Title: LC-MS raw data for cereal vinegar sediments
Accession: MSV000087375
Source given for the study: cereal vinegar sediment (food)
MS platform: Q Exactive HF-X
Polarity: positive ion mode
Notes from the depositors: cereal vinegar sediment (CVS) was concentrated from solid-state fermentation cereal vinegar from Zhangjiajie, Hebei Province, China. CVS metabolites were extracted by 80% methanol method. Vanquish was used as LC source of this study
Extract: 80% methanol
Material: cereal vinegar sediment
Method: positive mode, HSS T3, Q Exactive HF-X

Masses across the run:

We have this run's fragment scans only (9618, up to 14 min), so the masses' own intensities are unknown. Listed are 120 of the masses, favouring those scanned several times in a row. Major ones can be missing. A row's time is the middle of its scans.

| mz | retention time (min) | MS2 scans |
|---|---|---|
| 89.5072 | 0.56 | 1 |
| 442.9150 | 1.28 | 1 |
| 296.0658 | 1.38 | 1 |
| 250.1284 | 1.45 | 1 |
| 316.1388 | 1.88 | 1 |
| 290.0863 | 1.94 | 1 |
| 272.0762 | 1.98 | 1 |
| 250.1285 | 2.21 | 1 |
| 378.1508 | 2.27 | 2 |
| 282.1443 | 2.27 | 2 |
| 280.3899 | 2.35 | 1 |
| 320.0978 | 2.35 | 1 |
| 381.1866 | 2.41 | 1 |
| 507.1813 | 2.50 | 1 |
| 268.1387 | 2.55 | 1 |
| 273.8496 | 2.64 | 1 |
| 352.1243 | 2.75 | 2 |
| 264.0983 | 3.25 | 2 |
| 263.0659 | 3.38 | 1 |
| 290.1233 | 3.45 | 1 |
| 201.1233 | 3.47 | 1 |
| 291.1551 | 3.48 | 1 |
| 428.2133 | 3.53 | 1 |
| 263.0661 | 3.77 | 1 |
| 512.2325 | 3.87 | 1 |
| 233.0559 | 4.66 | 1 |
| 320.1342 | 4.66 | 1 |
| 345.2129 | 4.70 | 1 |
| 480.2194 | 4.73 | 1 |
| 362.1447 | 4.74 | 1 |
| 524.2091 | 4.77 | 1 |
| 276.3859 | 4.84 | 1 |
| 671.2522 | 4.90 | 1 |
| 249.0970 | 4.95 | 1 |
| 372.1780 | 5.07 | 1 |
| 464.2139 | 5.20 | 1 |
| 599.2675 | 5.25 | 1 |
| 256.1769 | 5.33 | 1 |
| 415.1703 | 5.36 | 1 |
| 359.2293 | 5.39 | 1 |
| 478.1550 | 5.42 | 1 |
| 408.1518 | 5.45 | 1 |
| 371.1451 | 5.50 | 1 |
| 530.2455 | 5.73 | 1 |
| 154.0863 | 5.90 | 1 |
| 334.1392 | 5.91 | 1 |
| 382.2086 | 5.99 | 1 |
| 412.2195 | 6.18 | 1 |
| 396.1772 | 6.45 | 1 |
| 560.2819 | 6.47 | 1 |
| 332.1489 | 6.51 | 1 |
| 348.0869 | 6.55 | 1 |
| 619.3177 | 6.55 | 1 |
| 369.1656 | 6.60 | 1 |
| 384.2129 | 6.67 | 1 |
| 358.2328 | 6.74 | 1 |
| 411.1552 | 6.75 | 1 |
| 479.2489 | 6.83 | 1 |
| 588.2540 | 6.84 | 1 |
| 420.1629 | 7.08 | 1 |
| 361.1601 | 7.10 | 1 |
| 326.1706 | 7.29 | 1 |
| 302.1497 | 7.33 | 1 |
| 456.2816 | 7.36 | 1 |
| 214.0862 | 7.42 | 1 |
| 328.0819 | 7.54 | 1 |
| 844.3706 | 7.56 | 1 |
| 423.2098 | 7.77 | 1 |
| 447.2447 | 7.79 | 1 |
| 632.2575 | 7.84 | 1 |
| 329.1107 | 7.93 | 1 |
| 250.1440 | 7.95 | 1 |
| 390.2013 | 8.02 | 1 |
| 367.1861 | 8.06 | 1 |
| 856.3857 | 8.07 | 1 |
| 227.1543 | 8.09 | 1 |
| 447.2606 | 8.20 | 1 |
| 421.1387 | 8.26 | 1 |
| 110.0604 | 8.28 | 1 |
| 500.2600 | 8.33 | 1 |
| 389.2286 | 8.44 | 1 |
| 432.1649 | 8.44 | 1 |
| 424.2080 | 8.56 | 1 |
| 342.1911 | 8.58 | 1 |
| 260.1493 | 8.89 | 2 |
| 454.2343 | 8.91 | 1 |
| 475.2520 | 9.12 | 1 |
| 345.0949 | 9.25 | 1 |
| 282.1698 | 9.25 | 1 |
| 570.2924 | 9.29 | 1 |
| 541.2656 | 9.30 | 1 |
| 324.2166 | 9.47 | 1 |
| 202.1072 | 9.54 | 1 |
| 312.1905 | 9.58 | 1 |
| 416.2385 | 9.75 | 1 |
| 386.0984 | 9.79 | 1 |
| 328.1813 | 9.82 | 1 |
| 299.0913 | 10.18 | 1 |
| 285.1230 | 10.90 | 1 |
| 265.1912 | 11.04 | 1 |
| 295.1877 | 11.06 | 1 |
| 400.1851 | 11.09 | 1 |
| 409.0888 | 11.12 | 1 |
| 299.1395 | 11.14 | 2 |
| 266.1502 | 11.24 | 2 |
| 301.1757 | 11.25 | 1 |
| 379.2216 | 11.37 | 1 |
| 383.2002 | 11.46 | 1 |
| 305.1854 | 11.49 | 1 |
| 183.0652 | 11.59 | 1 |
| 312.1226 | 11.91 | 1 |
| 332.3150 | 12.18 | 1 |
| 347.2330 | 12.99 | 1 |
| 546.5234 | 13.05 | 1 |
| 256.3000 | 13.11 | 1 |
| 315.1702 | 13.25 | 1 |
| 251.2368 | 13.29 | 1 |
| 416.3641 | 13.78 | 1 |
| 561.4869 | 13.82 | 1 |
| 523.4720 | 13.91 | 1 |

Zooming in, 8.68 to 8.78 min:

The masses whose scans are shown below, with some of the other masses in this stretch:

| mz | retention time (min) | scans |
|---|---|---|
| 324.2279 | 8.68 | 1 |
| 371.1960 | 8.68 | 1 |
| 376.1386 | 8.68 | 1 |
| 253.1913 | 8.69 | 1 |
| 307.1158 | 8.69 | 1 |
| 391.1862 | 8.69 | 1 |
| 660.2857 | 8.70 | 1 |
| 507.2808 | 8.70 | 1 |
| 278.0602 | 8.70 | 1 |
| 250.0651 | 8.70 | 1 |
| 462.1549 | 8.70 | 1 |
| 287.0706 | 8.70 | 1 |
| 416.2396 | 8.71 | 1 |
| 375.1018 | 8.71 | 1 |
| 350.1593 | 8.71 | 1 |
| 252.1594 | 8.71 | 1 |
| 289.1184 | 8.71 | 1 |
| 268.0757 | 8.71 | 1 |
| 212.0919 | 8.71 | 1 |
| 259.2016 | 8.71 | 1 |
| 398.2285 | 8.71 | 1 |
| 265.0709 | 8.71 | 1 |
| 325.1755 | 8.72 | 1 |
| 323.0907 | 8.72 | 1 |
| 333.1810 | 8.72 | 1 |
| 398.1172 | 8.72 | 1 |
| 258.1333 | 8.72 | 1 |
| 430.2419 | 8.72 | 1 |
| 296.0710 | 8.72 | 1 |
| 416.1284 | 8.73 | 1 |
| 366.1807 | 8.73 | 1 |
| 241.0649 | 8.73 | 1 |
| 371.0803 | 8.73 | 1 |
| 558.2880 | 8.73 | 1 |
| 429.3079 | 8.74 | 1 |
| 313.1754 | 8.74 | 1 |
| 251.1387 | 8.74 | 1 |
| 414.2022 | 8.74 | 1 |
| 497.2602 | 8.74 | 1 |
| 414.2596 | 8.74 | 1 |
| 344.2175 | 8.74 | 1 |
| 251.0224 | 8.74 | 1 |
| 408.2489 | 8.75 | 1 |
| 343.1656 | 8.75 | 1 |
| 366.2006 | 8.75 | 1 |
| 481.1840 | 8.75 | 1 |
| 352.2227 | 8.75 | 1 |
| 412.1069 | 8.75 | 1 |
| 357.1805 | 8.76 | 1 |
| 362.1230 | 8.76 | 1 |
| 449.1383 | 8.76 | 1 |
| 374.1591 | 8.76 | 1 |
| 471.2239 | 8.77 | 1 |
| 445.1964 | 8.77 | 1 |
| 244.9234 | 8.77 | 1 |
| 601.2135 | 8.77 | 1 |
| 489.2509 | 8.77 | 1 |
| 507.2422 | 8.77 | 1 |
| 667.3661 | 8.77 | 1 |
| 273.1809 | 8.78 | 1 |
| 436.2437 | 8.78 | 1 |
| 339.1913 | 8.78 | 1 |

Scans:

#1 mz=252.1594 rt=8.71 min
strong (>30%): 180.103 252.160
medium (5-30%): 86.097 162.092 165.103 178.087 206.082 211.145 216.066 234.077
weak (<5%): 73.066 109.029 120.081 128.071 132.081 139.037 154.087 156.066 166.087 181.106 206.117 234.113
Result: Ion C14H22NO3+, likely [M+H]+ of C14H21NO3; structure open. (p = 0.76).
Peak formulas, by exact mass: m/z 73.066 C4H9O+ | m/z 86.097 C5H12N+ | m/z 120.081 C8H10N+ | m/z 128.071 C6H10NO2+ | m/z 132.081 C9H10N+ | m/z 154.087 C8H12NO2+ loss of C6H10O | m/z 156.066 C7H10NO3+ loss of C7H12 | m/z 162.092 C10H12NO+ loss of C4H10O2 | m/z 178.087 C10H12NO2+ loss of C4H10O | m/z 180.103 C10H14NO2+ loss of C4H8O | m/z 252.160 C14H22NO3+ (precursor)

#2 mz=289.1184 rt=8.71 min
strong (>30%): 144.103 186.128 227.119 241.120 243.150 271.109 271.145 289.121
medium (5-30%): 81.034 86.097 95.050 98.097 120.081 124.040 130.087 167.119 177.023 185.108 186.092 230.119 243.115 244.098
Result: Ion formula C15H17N2O4+; adduct and structure open. (p = 1.00).
Peak formulas, by exact mass: m/z 81.034 C5H5O+ | m/z 86.097 C5H12N+ | m/z 95.050 C6H7O+ | m/z 98.097 C6H12N+ | m/z 120.081 C8H10N+ | m/z 124.040 C6H6NO2+ | m/z 130.087 C6H12NO2+ | m/z 185.108 C12H13N2+ | m/z 186.092 C12H12NO+ | m/z 186.128 C13H16N+ | m/z 227.119 C14H15N2O+ loss of CH2O3 | m/z 230.119 C14H16NO2+ loss of CHNO2 | m/z 243.115 C14H15N2O2+ loss of CH2O2 | m/z 244.098 C14H14NO3+ loss of CH3NO | m/z 271.109 C15H15N2O3+ loss of H2O | m/z 289.121 C15H17N2O4+ (precursor)

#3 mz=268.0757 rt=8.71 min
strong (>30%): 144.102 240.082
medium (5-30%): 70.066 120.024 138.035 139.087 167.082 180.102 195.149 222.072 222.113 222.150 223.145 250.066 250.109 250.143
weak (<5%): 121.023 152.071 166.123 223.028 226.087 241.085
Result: Reads as metal adduct ion. (p = 0.54)

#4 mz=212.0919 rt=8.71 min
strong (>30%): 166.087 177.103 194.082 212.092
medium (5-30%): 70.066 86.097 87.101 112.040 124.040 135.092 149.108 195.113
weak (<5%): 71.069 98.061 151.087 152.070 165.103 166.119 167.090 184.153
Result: Ion C10H14NO4+, likely [M+H]+ of C10H13NO4; structure open. (p = 0.78).
Peak formulas, by exact mass: m/z 70.066 C4H8N+ | m/z 112.040 C5H6NO2+ | m/z 124.040 C6H6NO2+ loss of C4H8O2 | m/z 166.087 C9H12NO2+ loss of CH2O2 | m/z 194.082 C10H12NO3+ loss of H2O | m/z 212.092 C10H14NO4+ (precursor)

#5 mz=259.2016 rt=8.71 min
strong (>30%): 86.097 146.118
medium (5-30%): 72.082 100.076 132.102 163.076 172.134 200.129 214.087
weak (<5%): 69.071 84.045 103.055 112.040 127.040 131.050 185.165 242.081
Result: Ion C13H27N2O3+, likely [M+H]+ of C13H26N2O3; structure open. (p = 0.98). Likely class: Carboxylic acids and derivatives.
Peak formulas, by exact mass: m/z 72.082 C4H10N+ | m/z 86.097 C5H12N+ | m/z 100.076 C5H10NO+ | m/z 131.050 C9H7O+ | m/z 132.102 C6H14NO2+ | m/z 146.118 C7H16NO2+ | m/z 172.134 C9H18NO2+ loss of C4H9NO | m/z 200.129 C10H18NO3+ loss of C3H9N

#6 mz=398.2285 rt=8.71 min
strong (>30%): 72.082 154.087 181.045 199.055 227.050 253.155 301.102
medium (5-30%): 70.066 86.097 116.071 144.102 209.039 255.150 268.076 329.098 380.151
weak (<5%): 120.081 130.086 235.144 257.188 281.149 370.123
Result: Tentative composition C19H32N3O6+. (p = 0.54).
Peak formulas, by exact mass: m/z 70.066 C4H8N+ | m/z 72.082 C4H10N+ | m/z 86.097 C5H12N+ | m/z 116.071 C5H10NO2+ | m/z 120.081 C8H10N+ | m/z 130.086 C6H12NO2+ | m/z 144.102 C7H14NO2+ | m/z 154.087 C8H12NO2+ | m/z 235.144 C13H19N2O2+ | m/z 253.155 C13H21N2O3+ | m/z 255.150 C16H19N2O+

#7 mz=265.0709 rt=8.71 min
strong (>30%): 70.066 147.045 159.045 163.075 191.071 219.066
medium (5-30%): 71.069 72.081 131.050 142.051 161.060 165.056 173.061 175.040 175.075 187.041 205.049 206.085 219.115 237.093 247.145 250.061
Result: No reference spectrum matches. Formula: undetermined. Neutral losses: CH2O2 to 219.066, C2H2O3 to 191.071. Small ions: 142.051 C6H8NO3+, 72.081 C4H10N+, 70.066 C4H8N+.

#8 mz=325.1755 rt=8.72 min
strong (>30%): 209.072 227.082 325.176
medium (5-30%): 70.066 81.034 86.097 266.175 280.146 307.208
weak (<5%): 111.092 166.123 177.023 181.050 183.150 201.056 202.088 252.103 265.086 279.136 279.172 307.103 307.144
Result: Tentative composition C16H25N2O5+. (p = 0.55).
Peak formulas, by exact mass: m/z 70.066 C4H8N+ | m/z 81.034 C5H5O+ | m/z 86.097 C5H12N+ | m/z 166.123 C10H16NO+ | m/z 209.072 C13H9N2O+ | m/z 227.082 C13H11N2O2+ | m/z 266.175 C15H24NO3+ loss of CHNO2 | m/z 279.172 C15H23N2O3+ loss of CH2O2 | m/z 325.176 C16H25N2O5+ (precursor)

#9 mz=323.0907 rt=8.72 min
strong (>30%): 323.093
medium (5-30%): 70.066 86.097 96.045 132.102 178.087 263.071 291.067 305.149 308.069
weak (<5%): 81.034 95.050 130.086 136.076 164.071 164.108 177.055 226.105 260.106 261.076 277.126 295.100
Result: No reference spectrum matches. Candidate ion formulas, none certain: C11H19N2O7S+, score 0.68. Top candidate: [M+H]+ of C11H18N2O7S. If C11H19N2O7S+: peaks explained: 291.067 C10H15N2O6S+, 263.071 C9H15N2O5S+, 178.087 C10H12NO2+, 177.055 C10H9O3+, 164.108 C10H14NO+, 164.071 C9H10NO2+, 136.076 C8H10NO+, 132.102 C6H14NO2+, 130.086 C6H12NO2+, 96.045 C5H6NO+, 95.050 C6H7O+, 86.097 C5H12N+, 81.034 C5H5O+, 70.066 C4H8N+. Neutral losses: CH4O to 291.067, C2H4O2 to 263.071.

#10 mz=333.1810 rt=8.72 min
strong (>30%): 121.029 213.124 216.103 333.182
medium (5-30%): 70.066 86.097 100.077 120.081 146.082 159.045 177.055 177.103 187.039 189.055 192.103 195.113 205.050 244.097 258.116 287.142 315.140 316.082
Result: Tentative composition C18H25N2O4+. (p = 0.66).
Peak formulas, by exact mass: m/z 70.066 C4H8N+ | m/z 86.097 C5H12N+ | m/z 100.077 C5H10NO+ | m/z 120.081 C8H10N+ | m/z 121.029 C7H5O2+ | m/z 146.082 C6H12NO3+ | m/z 159.045 C10H7O2+ | m/z 177.055 C10H9O3+ | m/z 177.103 C10H13N2O+ | m/z 187.039 C11H7O3+ | m/z 189.055 C11H9O3+ | m/z 192.103 C11H14NO2+ | m/z 195.113 C10H15N2O2+ | m/z 205.050 C11H9O4+ | m/z 213.124 C10H17N2O3+ | m/z 216.103 C13H14NO2+ | m/z 244.097 C14H14NO3+ loss of C4H11NO | m/z 333.182 C18H25N2O4+ (precursor)

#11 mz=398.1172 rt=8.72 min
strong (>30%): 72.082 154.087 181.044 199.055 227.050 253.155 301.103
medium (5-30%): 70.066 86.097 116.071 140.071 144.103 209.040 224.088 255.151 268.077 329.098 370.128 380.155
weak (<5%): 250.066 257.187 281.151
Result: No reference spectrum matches. Formula: undetermined. Small ions: 154.087 C8H12NO2+, 144.103 C7H14NO2+, 140.071 C7H10NO2+, 116.071 C5H10NO2+, 86.097 C5H12N+, 72.082 C4H10N+, 70.066 C4H8N+.

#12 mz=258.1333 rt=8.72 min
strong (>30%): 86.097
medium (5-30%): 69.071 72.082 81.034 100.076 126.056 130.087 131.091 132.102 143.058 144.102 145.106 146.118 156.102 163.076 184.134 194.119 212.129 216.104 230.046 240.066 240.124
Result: Ion C12H20NO5+, likely [M+H]+ of C12H19NO5; structure open. (p = 0.98). Likely class: Carboxylic acids and derivatives.
Peak formulas, by exact mass: m/z 69.071 C5H9+ | m/z 72.082 C4H10N+ | m/z 81.034 C5H5O+ | m/z 86.097 C5H12N+ | m/z 100.076 C5H10NO+ | m/z 126.056 C6H8NO2+ | m/z 130.087 C6H12NO2+ | m/z 132.102 C6H14NO2+ | m/z 144.102 C7H14NO2+ | m/z 146.118 C7H16NO2+ | m/z 156.102 C8H14NO2+ | m/z 163.076 C10H11O2+ | m/z 184.134 C10H18NO2+ loss of C2H2O3 | m/z 194.119 C11H16NO2+ loss of CH2O2 + H2O | m/z 212.129 C11H18NO3+ loss of CH2O2 | m/z 240.124 C12H18NO4+ loss of H2O

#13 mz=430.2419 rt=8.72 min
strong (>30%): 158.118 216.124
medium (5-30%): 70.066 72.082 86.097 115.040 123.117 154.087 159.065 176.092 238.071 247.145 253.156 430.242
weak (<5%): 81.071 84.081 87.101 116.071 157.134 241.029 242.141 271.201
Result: Tentative composition C21H36NO8+. (p = 0.58).
Possible structures for C21H35NO8 [M+H]+ (probability): 0.14 CC1(C)CC(OC(=O)CCCC(=O)O)CC(C)(C)N1CCOC(=O)CCCC(=O)O (in silico) | 0.86 none of these
Peak formulas, by exact mass: m/z 70.066 C4H8N+ | m/z 72.082 C4H10N+ | m/z 86.097 C5H12N+ | m/z 115.040 C5H7O3+ | m/z 123.117 C9H15+ | m/z 154.087 C8H12NO2+ | m/z 158.118 C8H16NO2+ | m/z 159.065 C7H11O4+ | m/z 176.092 C7H14NO4+ | m/z 216.124 C10H18NO4+ | m/z 430.242 C21H36NO8+ (precursor)

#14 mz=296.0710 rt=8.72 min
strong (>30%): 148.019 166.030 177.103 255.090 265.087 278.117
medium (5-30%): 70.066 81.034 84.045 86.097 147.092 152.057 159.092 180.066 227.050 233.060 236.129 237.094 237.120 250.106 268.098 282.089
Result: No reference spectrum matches. Formula: undetermined. Small ions: 159.092 C10H11N2+, 147.092 C9H11N2+, 86.097 C5H12N+, 84.045 C4H6NO+, 81.034 C5H5O+, 70.066 C4H8N+.

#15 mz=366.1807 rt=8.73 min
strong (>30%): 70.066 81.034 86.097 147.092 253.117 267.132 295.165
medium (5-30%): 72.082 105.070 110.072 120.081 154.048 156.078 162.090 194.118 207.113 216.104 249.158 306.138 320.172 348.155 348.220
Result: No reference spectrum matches. Formula: undetermined. Small ions: 156.078 C6H10N3O2+, 147.092 C9H11N2+, 120.081 C8H10N+, 110.072 C5H8N3+, 105.070 C8H9+, 86.097 C5H12N+, 81.034 C5H5O+, 72.082 C4H10N+, 70.066 C4H8N+.

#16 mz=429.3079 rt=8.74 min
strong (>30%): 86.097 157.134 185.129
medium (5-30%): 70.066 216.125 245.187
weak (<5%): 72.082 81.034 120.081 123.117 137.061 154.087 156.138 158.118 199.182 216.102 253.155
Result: Ion C21H41N4O5+, likely [M+H]+ of C21H40N4O5; structure open. (p = 0.97).
Peak formulas, by exact mass: m/z 70.066 C4H8N+ | m/z 86.097 C5H12N+ | m/z 157.134 C8H17N2O+ | m/z 185.129 C9H17N2O2+ | m/z 216.125 C10H18NO4+ | m/z 245.187 C12H25N2O3+

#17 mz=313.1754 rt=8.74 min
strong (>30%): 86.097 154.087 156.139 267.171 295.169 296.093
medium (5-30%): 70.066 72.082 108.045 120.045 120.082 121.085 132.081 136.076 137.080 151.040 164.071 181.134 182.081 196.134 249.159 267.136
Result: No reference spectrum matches. Formula: undetermined. Neutral losses: CH2O2 to 267.171, C2H6O to 267.136, CH2O2 + H2O to 249.159, C5H8O4 to 181.134. Small ions: 156.139 C9H18NO+, 132.081 C9H10N+, 120.082 C8H10N+, 108.045 C6H6NO+, 86.097 C5H12N+, 72.082 C4H10N+, 70.066 C4H8N+.

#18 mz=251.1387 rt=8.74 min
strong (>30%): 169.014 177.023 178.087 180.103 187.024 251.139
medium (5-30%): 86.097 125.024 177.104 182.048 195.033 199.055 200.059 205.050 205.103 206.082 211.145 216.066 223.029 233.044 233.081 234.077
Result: Tentative composition C13H19N2O3+. A better scan would help confirm this. Some main peaks are unassigned, so the spectrum may be mixed.

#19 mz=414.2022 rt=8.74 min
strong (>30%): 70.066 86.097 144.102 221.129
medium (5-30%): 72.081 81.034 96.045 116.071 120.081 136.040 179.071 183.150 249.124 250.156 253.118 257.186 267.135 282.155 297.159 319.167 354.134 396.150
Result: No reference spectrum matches. Candidate ion formulas, none certain: C22H28N3O5+, score 0.60. Top candidate: [M+H]+ of C22H27N3O5. If C22H28N3O5+: fragments: 319.167 C17H23N2O4+, 267.135 C13H19N2O4+, 250.156 C13H20N3O2+, 249.124 C13H17N2O3+, 221.129 C12H17N2O2+, 183.150 C10H19N2O+, 179.071 C10H11O3+, 144.102 C7H14NO2+, 136.040 C7H6NO2+, 120.081 C8H10N+, 116.071 C5H10NO2+, 96.045 C5H6NO+, 86.097 C5H12N+, 81.034 C5H5O+, 72.081 C4H10N+, 70.066 C4H8N+.

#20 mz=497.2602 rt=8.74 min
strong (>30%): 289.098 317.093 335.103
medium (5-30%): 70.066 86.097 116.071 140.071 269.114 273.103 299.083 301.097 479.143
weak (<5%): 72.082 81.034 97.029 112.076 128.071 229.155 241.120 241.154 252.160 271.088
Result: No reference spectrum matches. Formula: undetermined. Small ions: 140.071 C7H10NO2+, 116.071 C5H10NO2+, 86.097 C5H12N+, 70.066 C4H8N+.

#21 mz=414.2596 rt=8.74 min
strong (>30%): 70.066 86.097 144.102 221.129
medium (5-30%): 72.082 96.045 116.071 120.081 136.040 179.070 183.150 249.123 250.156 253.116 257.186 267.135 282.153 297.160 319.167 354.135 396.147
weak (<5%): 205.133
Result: Tentative composition C20H36N3O6+. (p = 0.54).
Peak formulas, by exact mass: m/z 70.066 C4H8N+ | m/z 72.082 C4H10N+ | m/z 86.097 C5H12N+ | m/z 96.045 C5H6NO+ | m/z 116.071 C5H10NO2+ | m/z 120.081 C8H10N+ | m/z 136.040 C7H6NO2+ | m/z 144.102 C7H14NO2+ | m/z 179.070 C10H11O3+ | m/z 183.150 C10H19N2O+ | m/z 221.129 C12H17N2O2+ | m/z 250.156 C13H20N3O2+ | m/z 257.186 C13H25N2O3+ | m/z 267.135 C13H19N2O4+ | m/z 319.167 C17H23N2O4+

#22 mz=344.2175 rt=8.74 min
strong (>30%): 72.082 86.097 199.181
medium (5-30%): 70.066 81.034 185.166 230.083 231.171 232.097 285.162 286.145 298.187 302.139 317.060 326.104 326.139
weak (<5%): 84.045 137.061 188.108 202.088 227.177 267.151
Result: Ion C16H30N3O5+, likely [M+H]+ of C16H29N3O5; structure open. (p = 0.99).
Peak formulas, by exact mass: m/z 70.066 C4H8N+ | m/z 72.082 C4H10N+ | m/z 81.034 C5H5O+ | m/z 86.097 C5H12N+ | m/z 137.061 C8H9O2+ | m/z 185.166 C10H21N2O+ | m/z 188.108 C12H14NO+ | m/z 199.181 C11H23N2O+ | m/z 231.171 C11H23N2O3+

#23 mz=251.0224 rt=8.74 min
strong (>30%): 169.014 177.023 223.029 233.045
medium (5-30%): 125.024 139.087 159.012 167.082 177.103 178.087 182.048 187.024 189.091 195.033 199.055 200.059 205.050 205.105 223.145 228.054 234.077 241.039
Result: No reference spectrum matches. Formula: undetermined. Neutral losses: CO to 223.029, C2H2O3 to 177.023. Small ions: 125.024 C6H5O3+.

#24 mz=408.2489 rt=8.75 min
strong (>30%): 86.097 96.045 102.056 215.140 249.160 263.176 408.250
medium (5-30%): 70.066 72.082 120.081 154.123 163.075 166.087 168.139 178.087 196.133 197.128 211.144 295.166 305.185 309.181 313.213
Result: Ion C21H34N3O5+, likely [M+H]+ of C21H33N3O5; structure open. A better scan would help confirm this. (p = 0.72).
Peak formulas, by exact mass: m/z 70.066 C4H8N+ | m/z 72.082 C4H10N+ | m/z 86.097 C5H12N+ | m/z 96.045 C5H6NO+ | m/z 102.056 C4H8NO2+ | m/z 120.081 C8H10N+ | m/z 154.123 C9H16NO+ | m/z 163.075 C8H9N3O+• | m/z 166.087 C9H12NO2+ | m/z 168.139 C10H18NO+ | m/z 178.087 C10H12NO2+ | m/z 196.133 C11H18NO2+ | m/z 215.140 C10H19N2O3+ | m/z 249.160 C14H21N2O2+ | m/z 263.176 C15H23N2O2+ | m/z 295.166 C15H23N2O4+ | m/z 313.213 C16H29N2O4+ loss of C5H5NO | m/z 408.250 C21H34N3O5+ (precursor)

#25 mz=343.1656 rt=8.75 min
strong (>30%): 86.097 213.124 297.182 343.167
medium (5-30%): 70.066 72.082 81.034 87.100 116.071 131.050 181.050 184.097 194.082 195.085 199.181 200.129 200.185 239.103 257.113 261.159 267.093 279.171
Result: Tentative composition C19H23N2O4+. A better scan would help confirm this. (p = 0.86).
Peak formulas, by exact mass: m/z 70.066 C4H8N+ | m/z 72.082 C4H10N+ | m/z 81.034 C5H5O+ | m/z 86.097 C5H12N+ | m/z 116.071 C5H10NO2+ | m/z 131.050 C9H7O+ | m/z 181.050 C9H9O4+ | m/z 184.097 C9H14NO3+ | m/z 194.082 C10H12NO3+ | m/z 200.129 C10H18NO3+ | m/z 213.124 C10H17N2O3+ | m/z 239.103 C11H15N2O4+ | m/z 343.167 C19H23N2O4+ (precursor)

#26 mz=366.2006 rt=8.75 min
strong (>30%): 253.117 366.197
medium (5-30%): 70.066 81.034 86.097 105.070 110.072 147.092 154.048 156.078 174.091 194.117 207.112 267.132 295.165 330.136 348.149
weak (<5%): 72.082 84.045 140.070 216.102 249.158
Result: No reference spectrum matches. Formula: undetermined. Small ions: 156.078 C6H10N3O2+, 147.092 C9H11N2+, 110.072 C5H8N3+, 105.070 C8H9+, 86.097 C5H12N+, 84.045 C4H6NO+, 81.034 C5H5O+, 72.082 C4H10N+, 70.066 C4H8N+.

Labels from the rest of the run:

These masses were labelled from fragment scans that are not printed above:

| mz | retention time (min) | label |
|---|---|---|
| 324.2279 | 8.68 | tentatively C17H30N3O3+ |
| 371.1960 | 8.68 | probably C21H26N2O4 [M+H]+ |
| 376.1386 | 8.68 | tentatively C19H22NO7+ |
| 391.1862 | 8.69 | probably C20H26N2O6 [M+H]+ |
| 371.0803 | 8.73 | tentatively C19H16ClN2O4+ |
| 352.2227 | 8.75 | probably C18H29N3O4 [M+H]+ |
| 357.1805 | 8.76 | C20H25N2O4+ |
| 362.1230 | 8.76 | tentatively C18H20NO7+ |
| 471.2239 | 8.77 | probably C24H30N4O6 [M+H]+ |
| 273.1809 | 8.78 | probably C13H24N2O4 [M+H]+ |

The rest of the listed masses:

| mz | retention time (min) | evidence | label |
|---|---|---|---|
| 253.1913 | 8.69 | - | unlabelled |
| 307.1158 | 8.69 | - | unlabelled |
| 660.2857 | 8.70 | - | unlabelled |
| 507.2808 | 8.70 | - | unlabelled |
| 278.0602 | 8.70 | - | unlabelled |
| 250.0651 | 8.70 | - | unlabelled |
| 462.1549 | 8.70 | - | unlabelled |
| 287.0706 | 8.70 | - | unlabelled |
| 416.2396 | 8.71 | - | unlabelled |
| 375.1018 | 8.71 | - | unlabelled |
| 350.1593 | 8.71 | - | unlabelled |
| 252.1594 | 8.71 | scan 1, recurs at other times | probably C14H21NO3 [M+H]+ (perhaps background, or a peak's tail) |
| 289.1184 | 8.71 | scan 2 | C15H17N2O4+ |
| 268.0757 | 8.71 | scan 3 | probably a metal adduct ion |
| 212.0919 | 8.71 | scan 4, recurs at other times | probably C10H13NO4 [M+H]+ (perhaps background, or a peak's tail) |
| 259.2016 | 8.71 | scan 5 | probably C13H26N2O3 [M+H]+ |
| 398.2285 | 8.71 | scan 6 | tentatively C19H32N3O6+ |
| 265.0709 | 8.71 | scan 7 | unlabelled |
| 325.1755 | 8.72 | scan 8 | tentatively C16H25N2O5+ |
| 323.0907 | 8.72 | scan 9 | unlabelled |
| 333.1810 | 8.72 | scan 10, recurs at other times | tentatively C18H25N2O4+ (perhaps background, or a peak's tail) |
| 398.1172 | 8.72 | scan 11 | unlabelled |
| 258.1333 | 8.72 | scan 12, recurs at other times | probably C12H19NO5 [M+H]+ (perhaps background, or a peak's tail) |
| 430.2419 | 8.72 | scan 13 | tentatively C21H36NO8+ |
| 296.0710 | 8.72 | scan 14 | unlabelled |
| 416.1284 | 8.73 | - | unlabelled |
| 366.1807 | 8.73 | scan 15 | unlabelled |
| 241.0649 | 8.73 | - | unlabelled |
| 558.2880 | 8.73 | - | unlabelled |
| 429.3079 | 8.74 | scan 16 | probably C21H40N4O5 [M+H]+ |
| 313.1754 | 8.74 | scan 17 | unlabelled |
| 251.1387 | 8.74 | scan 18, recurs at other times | tentatively C13H19N2O3+ (the spectrum may be mixed) (perhaps background, or a peak's tail) |
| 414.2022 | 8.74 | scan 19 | unlabelled |
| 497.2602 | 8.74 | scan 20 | unlabelled |
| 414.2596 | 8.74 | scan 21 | tentatively C20H36N3O6+ |
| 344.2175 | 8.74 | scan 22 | probably C16H29N3O5 [M+H]+ |
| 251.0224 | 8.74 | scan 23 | unlabelled |
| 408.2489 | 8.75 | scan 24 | probably C21H33N3O5 [M+H]+ |
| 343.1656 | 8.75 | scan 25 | tentatively C19H23N2O4+ |
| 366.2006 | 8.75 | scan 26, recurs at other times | unlabelled (perhaps background, or a peak's tail) |
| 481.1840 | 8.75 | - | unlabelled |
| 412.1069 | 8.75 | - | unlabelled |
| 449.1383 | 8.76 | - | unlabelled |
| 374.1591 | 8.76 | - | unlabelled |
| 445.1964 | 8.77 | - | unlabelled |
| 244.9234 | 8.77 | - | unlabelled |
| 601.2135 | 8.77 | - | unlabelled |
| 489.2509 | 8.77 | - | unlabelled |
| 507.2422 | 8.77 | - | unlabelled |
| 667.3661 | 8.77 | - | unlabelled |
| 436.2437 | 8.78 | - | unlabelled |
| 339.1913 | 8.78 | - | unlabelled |